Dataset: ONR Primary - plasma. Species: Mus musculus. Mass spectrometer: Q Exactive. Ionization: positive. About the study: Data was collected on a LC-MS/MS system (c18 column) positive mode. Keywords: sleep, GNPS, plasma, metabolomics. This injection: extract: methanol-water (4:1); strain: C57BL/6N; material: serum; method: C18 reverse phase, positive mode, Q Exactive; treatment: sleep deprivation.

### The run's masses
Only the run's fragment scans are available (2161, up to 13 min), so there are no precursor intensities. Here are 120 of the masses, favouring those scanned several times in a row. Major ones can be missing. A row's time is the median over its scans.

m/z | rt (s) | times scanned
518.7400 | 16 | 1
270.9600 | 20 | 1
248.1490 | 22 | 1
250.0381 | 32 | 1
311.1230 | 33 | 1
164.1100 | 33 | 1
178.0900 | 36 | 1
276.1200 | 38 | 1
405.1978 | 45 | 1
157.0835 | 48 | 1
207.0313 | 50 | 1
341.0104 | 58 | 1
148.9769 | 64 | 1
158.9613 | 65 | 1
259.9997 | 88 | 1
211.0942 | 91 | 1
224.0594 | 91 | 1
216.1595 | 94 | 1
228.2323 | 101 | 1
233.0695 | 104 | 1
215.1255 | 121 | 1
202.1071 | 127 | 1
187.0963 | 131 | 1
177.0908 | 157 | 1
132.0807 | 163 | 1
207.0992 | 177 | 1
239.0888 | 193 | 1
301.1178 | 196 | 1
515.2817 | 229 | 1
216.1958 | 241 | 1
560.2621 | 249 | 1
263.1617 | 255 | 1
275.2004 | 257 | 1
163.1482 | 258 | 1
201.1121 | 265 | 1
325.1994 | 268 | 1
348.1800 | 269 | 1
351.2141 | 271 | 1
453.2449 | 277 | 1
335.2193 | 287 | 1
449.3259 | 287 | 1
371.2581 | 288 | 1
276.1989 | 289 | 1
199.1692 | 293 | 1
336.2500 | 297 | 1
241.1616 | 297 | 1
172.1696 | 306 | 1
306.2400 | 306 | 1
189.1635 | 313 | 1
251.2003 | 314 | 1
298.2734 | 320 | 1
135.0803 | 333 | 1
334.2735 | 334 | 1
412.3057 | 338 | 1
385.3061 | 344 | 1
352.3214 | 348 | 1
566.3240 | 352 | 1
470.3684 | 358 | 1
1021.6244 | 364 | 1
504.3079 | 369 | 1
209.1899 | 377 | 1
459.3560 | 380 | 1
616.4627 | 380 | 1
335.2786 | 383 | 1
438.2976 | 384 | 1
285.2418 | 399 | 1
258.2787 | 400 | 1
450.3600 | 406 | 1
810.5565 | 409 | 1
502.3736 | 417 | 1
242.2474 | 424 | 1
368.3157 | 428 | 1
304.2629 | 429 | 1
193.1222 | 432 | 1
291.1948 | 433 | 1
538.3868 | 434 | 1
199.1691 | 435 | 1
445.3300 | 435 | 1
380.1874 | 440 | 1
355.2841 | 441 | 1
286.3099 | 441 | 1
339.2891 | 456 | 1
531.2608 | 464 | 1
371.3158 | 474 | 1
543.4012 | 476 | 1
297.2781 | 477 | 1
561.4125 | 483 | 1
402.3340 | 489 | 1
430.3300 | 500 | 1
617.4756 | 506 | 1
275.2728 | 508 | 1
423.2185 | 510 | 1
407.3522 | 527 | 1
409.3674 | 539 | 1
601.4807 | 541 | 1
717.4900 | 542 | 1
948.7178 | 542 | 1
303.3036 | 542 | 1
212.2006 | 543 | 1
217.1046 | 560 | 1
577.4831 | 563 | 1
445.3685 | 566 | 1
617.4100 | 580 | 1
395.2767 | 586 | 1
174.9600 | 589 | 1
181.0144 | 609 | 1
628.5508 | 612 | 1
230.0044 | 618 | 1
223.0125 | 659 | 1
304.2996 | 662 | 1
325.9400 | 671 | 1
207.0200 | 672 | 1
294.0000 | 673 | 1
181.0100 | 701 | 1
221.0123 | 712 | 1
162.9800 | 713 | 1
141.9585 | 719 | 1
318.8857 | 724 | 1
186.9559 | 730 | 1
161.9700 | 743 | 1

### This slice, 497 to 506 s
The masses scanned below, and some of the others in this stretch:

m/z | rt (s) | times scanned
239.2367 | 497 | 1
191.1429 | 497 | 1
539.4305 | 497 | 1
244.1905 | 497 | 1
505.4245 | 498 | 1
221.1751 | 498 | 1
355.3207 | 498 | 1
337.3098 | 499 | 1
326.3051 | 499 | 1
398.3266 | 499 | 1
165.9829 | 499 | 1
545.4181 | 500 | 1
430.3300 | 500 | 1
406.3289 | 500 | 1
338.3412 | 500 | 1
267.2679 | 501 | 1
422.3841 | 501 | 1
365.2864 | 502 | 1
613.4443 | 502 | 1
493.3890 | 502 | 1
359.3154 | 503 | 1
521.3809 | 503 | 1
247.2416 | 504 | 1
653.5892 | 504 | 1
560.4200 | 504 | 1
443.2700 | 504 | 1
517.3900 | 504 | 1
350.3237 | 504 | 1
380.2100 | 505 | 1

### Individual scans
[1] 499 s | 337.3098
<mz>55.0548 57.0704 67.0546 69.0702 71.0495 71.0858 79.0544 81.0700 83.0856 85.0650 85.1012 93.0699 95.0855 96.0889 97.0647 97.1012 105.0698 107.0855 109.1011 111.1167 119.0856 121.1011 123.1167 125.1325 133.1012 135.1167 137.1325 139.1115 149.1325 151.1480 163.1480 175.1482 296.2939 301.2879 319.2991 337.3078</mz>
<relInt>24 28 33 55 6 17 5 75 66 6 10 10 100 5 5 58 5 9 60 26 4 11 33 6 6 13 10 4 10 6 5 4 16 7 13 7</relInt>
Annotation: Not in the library, but it fragments like FA 22:1 offset by -2.0157 = -H2. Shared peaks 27, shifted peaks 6. Ion C22H41O2+, neutral C22H40O2. Suggests two fewer hydrogens (one more ring or double bond). The link is tentative.
Peaks:
- 55.0548 C4H7+
- 57.0704 C4H9+
- 67.0546 C5H7+
- 69.0702 C5H9+
- 71.0495 C4H7O+
- 71.0858 C5H11+
- 79.0544 C6H7+
- 81.0700 C6H9+
- 83.0856 C6H11+
- 85.0650 C5H9O+
- 85.1012 C6H13+
- 93.0699 C7H9+
- 95.0855 C7H11+
- 97.0647 C6H9O+
- 97.1012 C7H13+
- 105.0698 C8H9+
- 107.0855 C8H11+
- 109.1011 C8H13+
- 111.1167 C8H15+
- 119.0856 C9H11+
- 121.1011 C9H13+
- 123.1167 C9H15+
- 125.1325 C9H17+
- 133.1012 C10H13+
- 135.1167 C10H15+
- 137.1325 C10H17+
- 139.1115 C9H15O+
- 149.1325 C11H17+
- 151.1480 C11H19+
- 163.1480 C12H19+
- 175.1482 C13H19+
- 301.2879 C22H37+ (loss of 2 H2O)
- 319.2991 C22H39O+ (loss of H2O)
- 337.3078 C22H41O2+ (precursor)

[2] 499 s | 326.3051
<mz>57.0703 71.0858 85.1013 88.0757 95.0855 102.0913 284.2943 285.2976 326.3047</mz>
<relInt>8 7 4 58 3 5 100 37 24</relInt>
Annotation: The ion is C20H40NO2+. Confidence 0.99.
Peaks:
- 57.0703 C4H9+
- 71.0858 C5H11+
- 88.0757 C4H10NO+
- 102.0913 C5H12NO+
- 284.2943 C18H38NO+ (loss of C2H2O)
- 326.3047 C20H40NO2+ (precursor)

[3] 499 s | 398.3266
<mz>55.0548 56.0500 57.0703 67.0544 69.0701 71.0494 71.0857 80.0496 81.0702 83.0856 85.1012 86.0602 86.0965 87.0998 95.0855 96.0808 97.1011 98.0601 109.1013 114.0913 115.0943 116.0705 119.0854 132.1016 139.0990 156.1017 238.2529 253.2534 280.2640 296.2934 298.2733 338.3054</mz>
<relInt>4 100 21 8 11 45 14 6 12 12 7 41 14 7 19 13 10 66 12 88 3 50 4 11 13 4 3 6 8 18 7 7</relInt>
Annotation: Best ion formula, uncertain: C23H44NO4+. Confidence 0.56.
Peaks:
- 56.0500 C3H6N+
- 57.0703 C4H9+
- 67.0544 C5H7+
- 69.0701 C5H9+
- 71.0494 C4H7O+
- 71.0857 C5H11+
- 80.0496 C5H6N+
- 81.0702 C6H9+
- 83.0856 C6H11+
- 85.1012 C6H13+
- 86.0602 C4H8NO+
- 86.0965 C5H12N+
- 95.0855 C7H11+
- 96.0808 C6H10N+
- 97.1011 C7H13+
- 98.0601 C5H8NO+
- 109.1013 C8H13+
- 114.0913 C6H12NO+
- 116.0705 C5H10NO2+
- 119.0854 C9H11+
- 132.1016 C6H14NO2+
- 253.2534 C17H33O+
- 280.2640 C18H34NO+
- 298.2733 C18H36NO2+
- 338.3054 C21H40NO2+ (loss of C2H4O2)

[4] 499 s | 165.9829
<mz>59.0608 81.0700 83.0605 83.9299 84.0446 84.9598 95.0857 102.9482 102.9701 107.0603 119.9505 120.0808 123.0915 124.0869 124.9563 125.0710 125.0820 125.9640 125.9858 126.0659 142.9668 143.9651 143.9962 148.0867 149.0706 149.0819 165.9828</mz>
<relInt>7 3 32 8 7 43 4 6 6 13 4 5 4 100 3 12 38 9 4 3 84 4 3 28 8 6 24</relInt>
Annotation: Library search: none. No confident formula.

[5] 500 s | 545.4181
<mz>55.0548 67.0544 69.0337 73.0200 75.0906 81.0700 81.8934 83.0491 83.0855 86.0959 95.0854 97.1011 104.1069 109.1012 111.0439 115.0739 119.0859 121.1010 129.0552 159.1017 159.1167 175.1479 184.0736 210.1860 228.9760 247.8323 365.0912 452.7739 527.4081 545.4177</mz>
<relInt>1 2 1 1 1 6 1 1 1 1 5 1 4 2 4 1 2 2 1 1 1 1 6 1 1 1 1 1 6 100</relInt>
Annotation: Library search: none. Candidate ion formulas, none certain: C28H58N4O4P+ 0.10. Losses from the precursor: H2O to 527.4081. Small ions: 159.1167 C12H15+, 159.1017 C8H15O3+, 129.0552 C6H9O3+, 121.1010 C9H13+, 119.0859 C9H11+, 111.0439 C6H7O2+, 109.1012 C8H13+, 104.1069 C5H14NO+, 97.1011 C7H13+, 95.0854 C7H11+, 86.0959 C5H12N+, 83.0855 C6H11+, 83.0491 C5H7O+, 81.0700 C6H9+, 69.0337 C4H5O+, 67.0544 C5H7+, 55.0548 C4H7+.

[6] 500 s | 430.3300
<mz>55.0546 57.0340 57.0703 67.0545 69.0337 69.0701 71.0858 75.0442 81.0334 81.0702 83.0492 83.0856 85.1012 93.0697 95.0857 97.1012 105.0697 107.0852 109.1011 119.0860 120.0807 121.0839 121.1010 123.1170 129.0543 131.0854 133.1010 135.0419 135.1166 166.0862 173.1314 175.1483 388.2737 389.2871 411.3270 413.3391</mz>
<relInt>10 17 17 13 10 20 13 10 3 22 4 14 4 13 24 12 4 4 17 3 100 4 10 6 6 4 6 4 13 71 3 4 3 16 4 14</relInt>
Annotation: A weak lead: FA 18:1 amide of phenylalanine, C27H43NO3, [M+H]+. Confidence 0.59.
Peaks:
- 55.0546 C4H7+
- 57.0340 C3H5O+
- 57.0703 C4H9+
- 67.0545 C5H7+
- 69.0337 C4H5O+
- 69.0701 C5H9+
- 71.0858 C5H11+
- 75.0442 C3H7O2+
- 81.0702 C6H9+
- 83.0856 C6H11+
- 85.1012 C6H13+
- 93.0697 C7H9+
- 95.0857 C7H11+
- 97.1012 C7H13+
- 105.0697 C8H9+
- 109.1011 C8H13+
- 120.0807 C8H10N+
- 121.1010 C9H13+
- 123.1170 C9H15+
- 129.0543 C6H9O3+
- 131.0854 C10H11+
- 133.1010 C10H13+
- 135.1166 C10H15+
- 166.0862 C9H12NO2+

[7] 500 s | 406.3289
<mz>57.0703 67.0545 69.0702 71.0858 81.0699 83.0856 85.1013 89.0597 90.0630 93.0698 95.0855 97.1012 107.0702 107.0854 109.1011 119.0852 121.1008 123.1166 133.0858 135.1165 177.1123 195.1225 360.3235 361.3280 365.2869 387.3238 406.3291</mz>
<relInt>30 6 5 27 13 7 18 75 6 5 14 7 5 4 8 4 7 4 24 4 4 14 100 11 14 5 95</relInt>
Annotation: Best ion formula, uncertain: C23H45NNaO3+. This ion alone may not settle the call. Confidence 0.81.
Peaks:
- 57.0703 C4H9+
- 67.0545 C5H7+
- 69.0702 C5H9+
- 71.0858 C5H11+
- 81.0699 C6H9+
- 83.0856 C6H11+
- 85.1013 C6H13+
- 93.0698 C7H9+
- 95.0855 C7H11+
- 97.1012 C7H13+
- 107.0702 C4H11O3+
- 107.0854 C8H11+
- 109.1011 C8H13+
- 121.1008 C9H13+
- 360.3235 C22H43NNaO+ (loss of CH2O2)
- 406.3291 C23H45NNaO3+ (precursor)

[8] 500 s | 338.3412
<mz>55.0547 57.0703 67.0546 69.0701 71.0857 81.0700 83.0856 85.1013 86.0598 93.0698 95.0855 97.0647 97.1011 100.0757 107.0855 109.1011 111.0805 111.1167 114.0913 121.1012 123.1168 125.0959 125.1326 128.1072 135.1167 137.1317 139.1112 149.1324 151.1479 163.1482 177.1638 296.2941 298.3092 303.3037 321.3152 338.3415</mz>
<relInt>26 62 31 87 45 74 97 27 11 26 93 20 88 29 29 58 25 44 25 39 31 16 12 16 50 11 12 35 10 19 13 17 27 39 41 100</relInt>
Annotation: Ion C22H44NO+, likely [M+H]+ of C22H43NO; structure open. Confidence 0.94. Likely class: Fatty Acyls.
Peaks:
- 55.0547 C4H7+
- 57.0703 C4H9+
- 67.0546 C5H7+
- 69.0701 C5H9+
- 71.0857 C5H11+
- 81.0700 C6H9+
- 83.0856 C6H11+
- 85.1013 C6H13+
- 86.0598 C4H8NO+
- 93.0698 C7H9+
- 95.0855 C7H11+
- 97.0647 C6H9O+
- 97.1011 C7H13+
- 100.0757 C5H10NO+
- 107.0855 C8H11+
- 109.1011 C8H13+
- 111.0805 C7H11O+
- 111.1167 C8H15+
- 114.0913 C6H12NO+
- 121.1012 C9H13+
- 123.1168 C9H15+
- 125.0959 C8H13O+
- 125.1326 C9H17+
- 128.1072 C7H14NO+
- 135.1167 C10H15+
- 137.1317 C10H17+
- 139.1112 C9H15O+
- 149.1324 C11H17+
- 151.1479 C11H19+
- 163.1482 C12H19+
- 177.1638 C13H21+
- 296.2941 C19H38NO+ (loss of C3H6)
- 298.3092 C19H40NO+ (loss of C3H4)
- 303.3037 C22H39+ (loss of H2O + NH3)
- 321.3152 C22H41O+ (loss of NH3)
- 338.3415 C22H44NO+ (precursor)

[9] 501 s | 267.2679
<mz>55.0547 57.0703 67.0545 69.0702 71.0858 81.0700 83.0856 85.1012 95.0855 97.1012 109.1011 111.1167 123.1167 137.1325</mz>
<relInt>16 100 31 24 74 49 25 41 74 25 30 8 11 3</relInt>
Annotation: The ion is C18H35O+. Confidence 1.00. Likely class: Fatty Acyls.
Peaks:
- 55.0547 C4H7+
- 57.0703 C4H9+
- 67.0545 C5H7+
- 69.0702 C5H9+
- 71.0858 C5H11+
- 81.0700 C6H9+
- 83.0856 C6H11+
- 85.1012 C6H13+
- 95.0855 C7H11+
- 97.1012 C7H13+
- 109.1011 C8H13+
- 111.1167 C8H15+
- 123.1167 C9H15+

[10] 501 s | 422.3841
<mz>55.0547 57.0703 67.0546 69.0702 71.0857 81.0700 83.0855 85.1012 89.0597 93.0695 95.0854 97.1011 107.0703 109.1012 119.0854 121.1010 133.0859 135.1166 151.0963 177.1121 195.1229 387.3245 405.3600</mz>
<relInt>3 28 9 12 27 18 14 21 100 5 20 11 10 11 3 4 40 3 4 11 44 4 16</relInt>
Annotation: [M+NH4]+ of C23H48O5; a weak lead is 2-[2-[2-(2-pentadecoxyethoxy)ethoxy]ethoxy]ethanol, CCCCCCCCCCCCCCCOCCOCCOCCOCCO or something close to it. Confidence 0.68. Likely class: Organooxygen compounds.
Peaks:
- 57.0703 C4H9+
- 67.0546 C5H7+
- 69.0702 C5H9+
- 71.0857 C5H11+
- 81.0700 C6H9+
- 83.0855 C6H11+
- 85.1012 C6H13+
- 93.0695 C7H9+
- 95.0854 C7H11+
- 97.1011 C7H13+
- 107.0703 C4H11O3+
- 109.1012 C8H13+
- 195.1229 C8H19O5+

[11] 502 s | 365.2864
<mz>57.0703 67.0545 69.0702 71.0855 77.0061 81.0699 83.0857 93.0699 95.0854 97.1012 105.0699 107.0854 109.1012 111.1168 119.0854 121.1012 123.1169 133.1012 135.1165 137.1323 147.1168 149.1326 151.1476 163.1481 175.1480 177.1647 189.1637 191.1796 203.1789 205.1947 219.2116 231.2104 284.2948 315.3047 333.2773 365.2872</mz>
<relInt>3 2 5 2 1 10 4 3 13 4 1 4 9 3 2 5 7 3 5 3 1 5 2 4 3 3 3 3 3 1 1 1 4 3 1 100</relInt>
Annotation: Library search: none. Candidate ion formulas, none certain: C23H41OS+ 0.24. Small ions: 163.1481 C12H19+, 151.1476 C11H19+, 149.1326 C11H17+, 147.1168 C11H15+, 137.1323 C10H17+, 135.1165 C10H15+, 133.1012 C10H13+, 123.1169 C9H15+, 121.1012 C9H13+, 119.0854 C9H11+, 111.1168 C8H15+, 109.1012 C8H13+, 107.0854 C8H11+, 105.0699 C8H9+, 97.1012 C7H13+, 95.0854 C7H11+, 93.0699 C7H9+, 83.0857 C6H11+, 81.0699 C6H9+, 71.0855 C5H11+, 69.0702 C5H9+, 67.0545 C5H7+, 57.0703 C4H9+.

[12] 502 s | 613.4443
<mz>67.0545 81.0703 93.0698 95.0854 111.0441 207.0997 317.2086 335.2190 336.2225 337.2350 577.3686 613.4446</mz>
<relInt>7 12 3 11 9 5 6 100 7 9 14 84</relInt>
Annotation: Best ion formula, uncertain: C36H62NaO6+. Confidence 0.68.
Peaks:
- 67.0545 C5H7+
- 81.0703 C6H9+
- 95.0854 C7H11+
- 111.0441 C6H7O2+
- 207.0997 C10H16NaO3+
- 317.2086 C18H30NaO3+
- 335.2190 C18H32NaO4+
- 337.2350 C18H34NaO4+
- 613.4446 C36H62NaO6+ (precursor)

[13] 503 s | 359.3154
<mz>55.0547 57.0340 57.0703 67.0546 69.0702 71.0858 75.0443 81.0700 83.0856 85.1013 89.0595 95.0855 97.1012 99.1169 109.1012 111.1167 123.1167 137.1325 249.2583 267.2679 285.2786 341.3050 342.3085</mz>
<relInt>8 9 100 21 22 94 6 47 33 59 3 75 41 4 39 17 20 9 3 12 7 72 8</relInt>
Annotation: [M+H]+ of MG 18:0, C21H42O4; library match, given at the level the spectrum supports. (monoacylglycerol).
Peaks:
- 55.0547 C4H7+
- 57.0340 C3H5O+
- 57.0703 C4H9+
- 67.0546 C5H7+
- 69.0702 C5H9+
- 71.0858 C5H11+
- 75.0443 C3H7O2+
- 81.0700 C6H9+
- 83.0856 C6H11+
- 85.1013 C6H13+
- 95.0855 C7H11+
- 97.1012 C7H13+
- 99.1169 C7H15+
- 109.1012 C8H13+
- 111.1167 C8H15+
- 123.1167 C9H15+
- 137.1325 C10H17+
- 249.2583 C18H33+
- 267.2679 C18H35O+ (loss of C3H8O3)
- 285.2786 C18H37O2+ (loss of C3H6O2)
- 341.3050 C21H41O3+ (loss of H2O)

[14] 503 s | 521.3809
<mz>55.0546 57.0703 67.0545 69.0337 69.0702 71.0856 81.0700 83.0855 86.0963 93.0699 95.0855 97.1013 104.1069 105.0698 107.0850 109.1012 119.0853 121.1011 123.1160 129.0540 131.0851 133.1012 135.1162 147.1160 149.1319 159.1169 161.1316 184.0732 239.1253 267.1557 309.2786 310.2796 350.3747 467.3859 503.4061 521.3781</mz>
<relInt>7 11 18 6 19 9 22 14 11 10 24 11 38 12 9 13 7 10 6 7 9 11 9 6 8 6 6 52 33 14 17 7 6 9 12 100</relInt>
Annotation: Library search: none. No confident formula. Small ions: 159.1169 C12H15+, 149.1319 C11H17+, 135.1162 C10H15+, 133.1012 C10H13+, 131.0851 C10H11+, 121.1011 C9H13+, 119.0853 C9H11+, 109.1012 C8H13+, 107.0850 C8H11+, 105.0698 C8H9+, 104.1069 C5H14NO+, 97.1013 C7H13+, 95.0855 C7H11+, 93.0699 C7H9+, 86.0963 C5H12N+, 83.0855 C6H11+, 81.0700 C6H9+, 71.0856 C5H11+, 69.0702 C5H9+, 69.0337 C4H5O+, 67.0545 C5H7+, 57.0703 C4H9+, 55.0546 C4H7+.

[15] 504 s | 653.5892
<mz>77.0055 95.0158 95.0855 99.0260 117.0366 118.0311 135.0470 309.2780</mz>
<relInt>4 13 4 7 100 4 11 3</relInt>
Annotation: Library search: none. Candidate ion formulas, none certain: C41H81O3S+ 0.19.

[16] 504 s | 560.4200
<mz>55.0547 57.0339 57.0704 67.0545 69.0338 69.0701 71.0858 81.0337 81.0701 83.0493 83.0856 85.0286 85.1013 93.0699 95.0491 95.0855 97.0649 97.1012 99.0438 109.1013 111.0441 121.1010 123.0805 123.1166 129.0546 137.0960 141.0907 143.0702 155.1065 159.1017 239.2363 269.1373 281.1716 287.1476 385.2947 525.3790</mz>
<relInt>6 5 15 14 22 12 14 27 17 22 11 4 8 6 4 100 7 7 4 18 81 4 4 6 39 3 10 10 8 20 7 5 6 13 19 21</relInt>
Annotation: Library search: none. No confident formula. Small ions: 159.1017 C8H15O3+, 155.1065 C9H15O2+, 143.0702 C7H11O3+, 141.0907 C8H13O2+, 129.0546 C6H9O3+, 123.1166 C9H15+, 111.0441 C6H7O2+, 109.1013 C8H13+, 97.1012 C7H13+, 97.0649 C6H9O+, 95.0855 C7H11+, 93.0699 C7H9+, 85.1013 C6H13+, 83.0856 C6H11+, 83.0493 C5H7O+, 81.0701 C6H9+, 81.0337 C5H5O+, 71.0858 C5H11+, 69.0701 C5H9+, 69.0338 C4H5O+, 67.0545 C5H7+, 57.0704 C4H9+, 57.0339 C3H5O+, 55.0547 C4H7+.

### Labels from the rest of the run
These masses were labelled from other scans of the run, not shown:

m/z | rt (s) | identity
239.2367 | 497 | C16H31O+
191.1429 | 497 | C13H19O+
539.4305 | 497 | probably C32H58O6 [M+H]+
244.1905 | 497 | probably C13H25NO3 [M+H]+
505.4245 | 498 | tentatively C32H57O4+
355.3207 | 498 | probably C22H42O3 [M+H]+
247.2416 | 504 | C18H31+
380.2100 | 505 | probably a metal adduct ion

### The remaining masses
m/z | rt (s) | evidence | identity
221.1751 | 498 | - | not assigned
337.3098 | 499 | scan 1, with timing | probably [M+H-H2O]+ of the molecule that gives 355.3207 (C22H42O3)
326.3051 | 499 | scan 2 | C20H40NO2+
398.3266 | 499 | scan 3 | tentatively C23H44NO4+
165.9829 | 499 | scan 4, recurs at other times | not assigned (perhaps background, or a peak's tail)
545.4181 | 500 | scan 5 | not assigned
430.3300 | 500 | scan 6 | tentatively FA 18:1 amide of phenylalanine, C27H43NO3 [M+H]+
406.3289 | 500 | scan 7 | tentatively C23H45NNaO3+
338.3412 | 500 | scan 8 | probably C22H43NO [M+H]+
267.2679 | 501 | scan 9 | C18H35O+
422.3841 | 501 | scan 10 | tentatively 2-[2-[2-(2-pentadecoxyethoxy)ethoxy]ethoxy]ethanol or an isomer, C23H48O5 [M+NH4]+, usually a lab contaminant
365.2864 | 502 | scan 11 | not assigned
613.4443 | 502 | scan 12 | tentatively C36H62NaO6+
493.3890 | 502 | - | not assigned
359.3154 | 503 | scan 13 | putatively MG 18:0, C21H42O4 [M+H]+
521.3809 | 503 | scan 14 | not assigned
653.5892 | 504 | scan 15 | not assigned
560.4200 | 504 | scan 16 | not assigned
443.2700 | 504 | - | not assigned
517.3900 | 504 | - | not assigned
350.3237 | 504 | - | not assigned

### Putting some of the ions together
- At 498 s, 2 masses probably come from one molecule, C22H42O3: 355.3207 [M+H]+ and 337.3098 [M+H-H2O]+.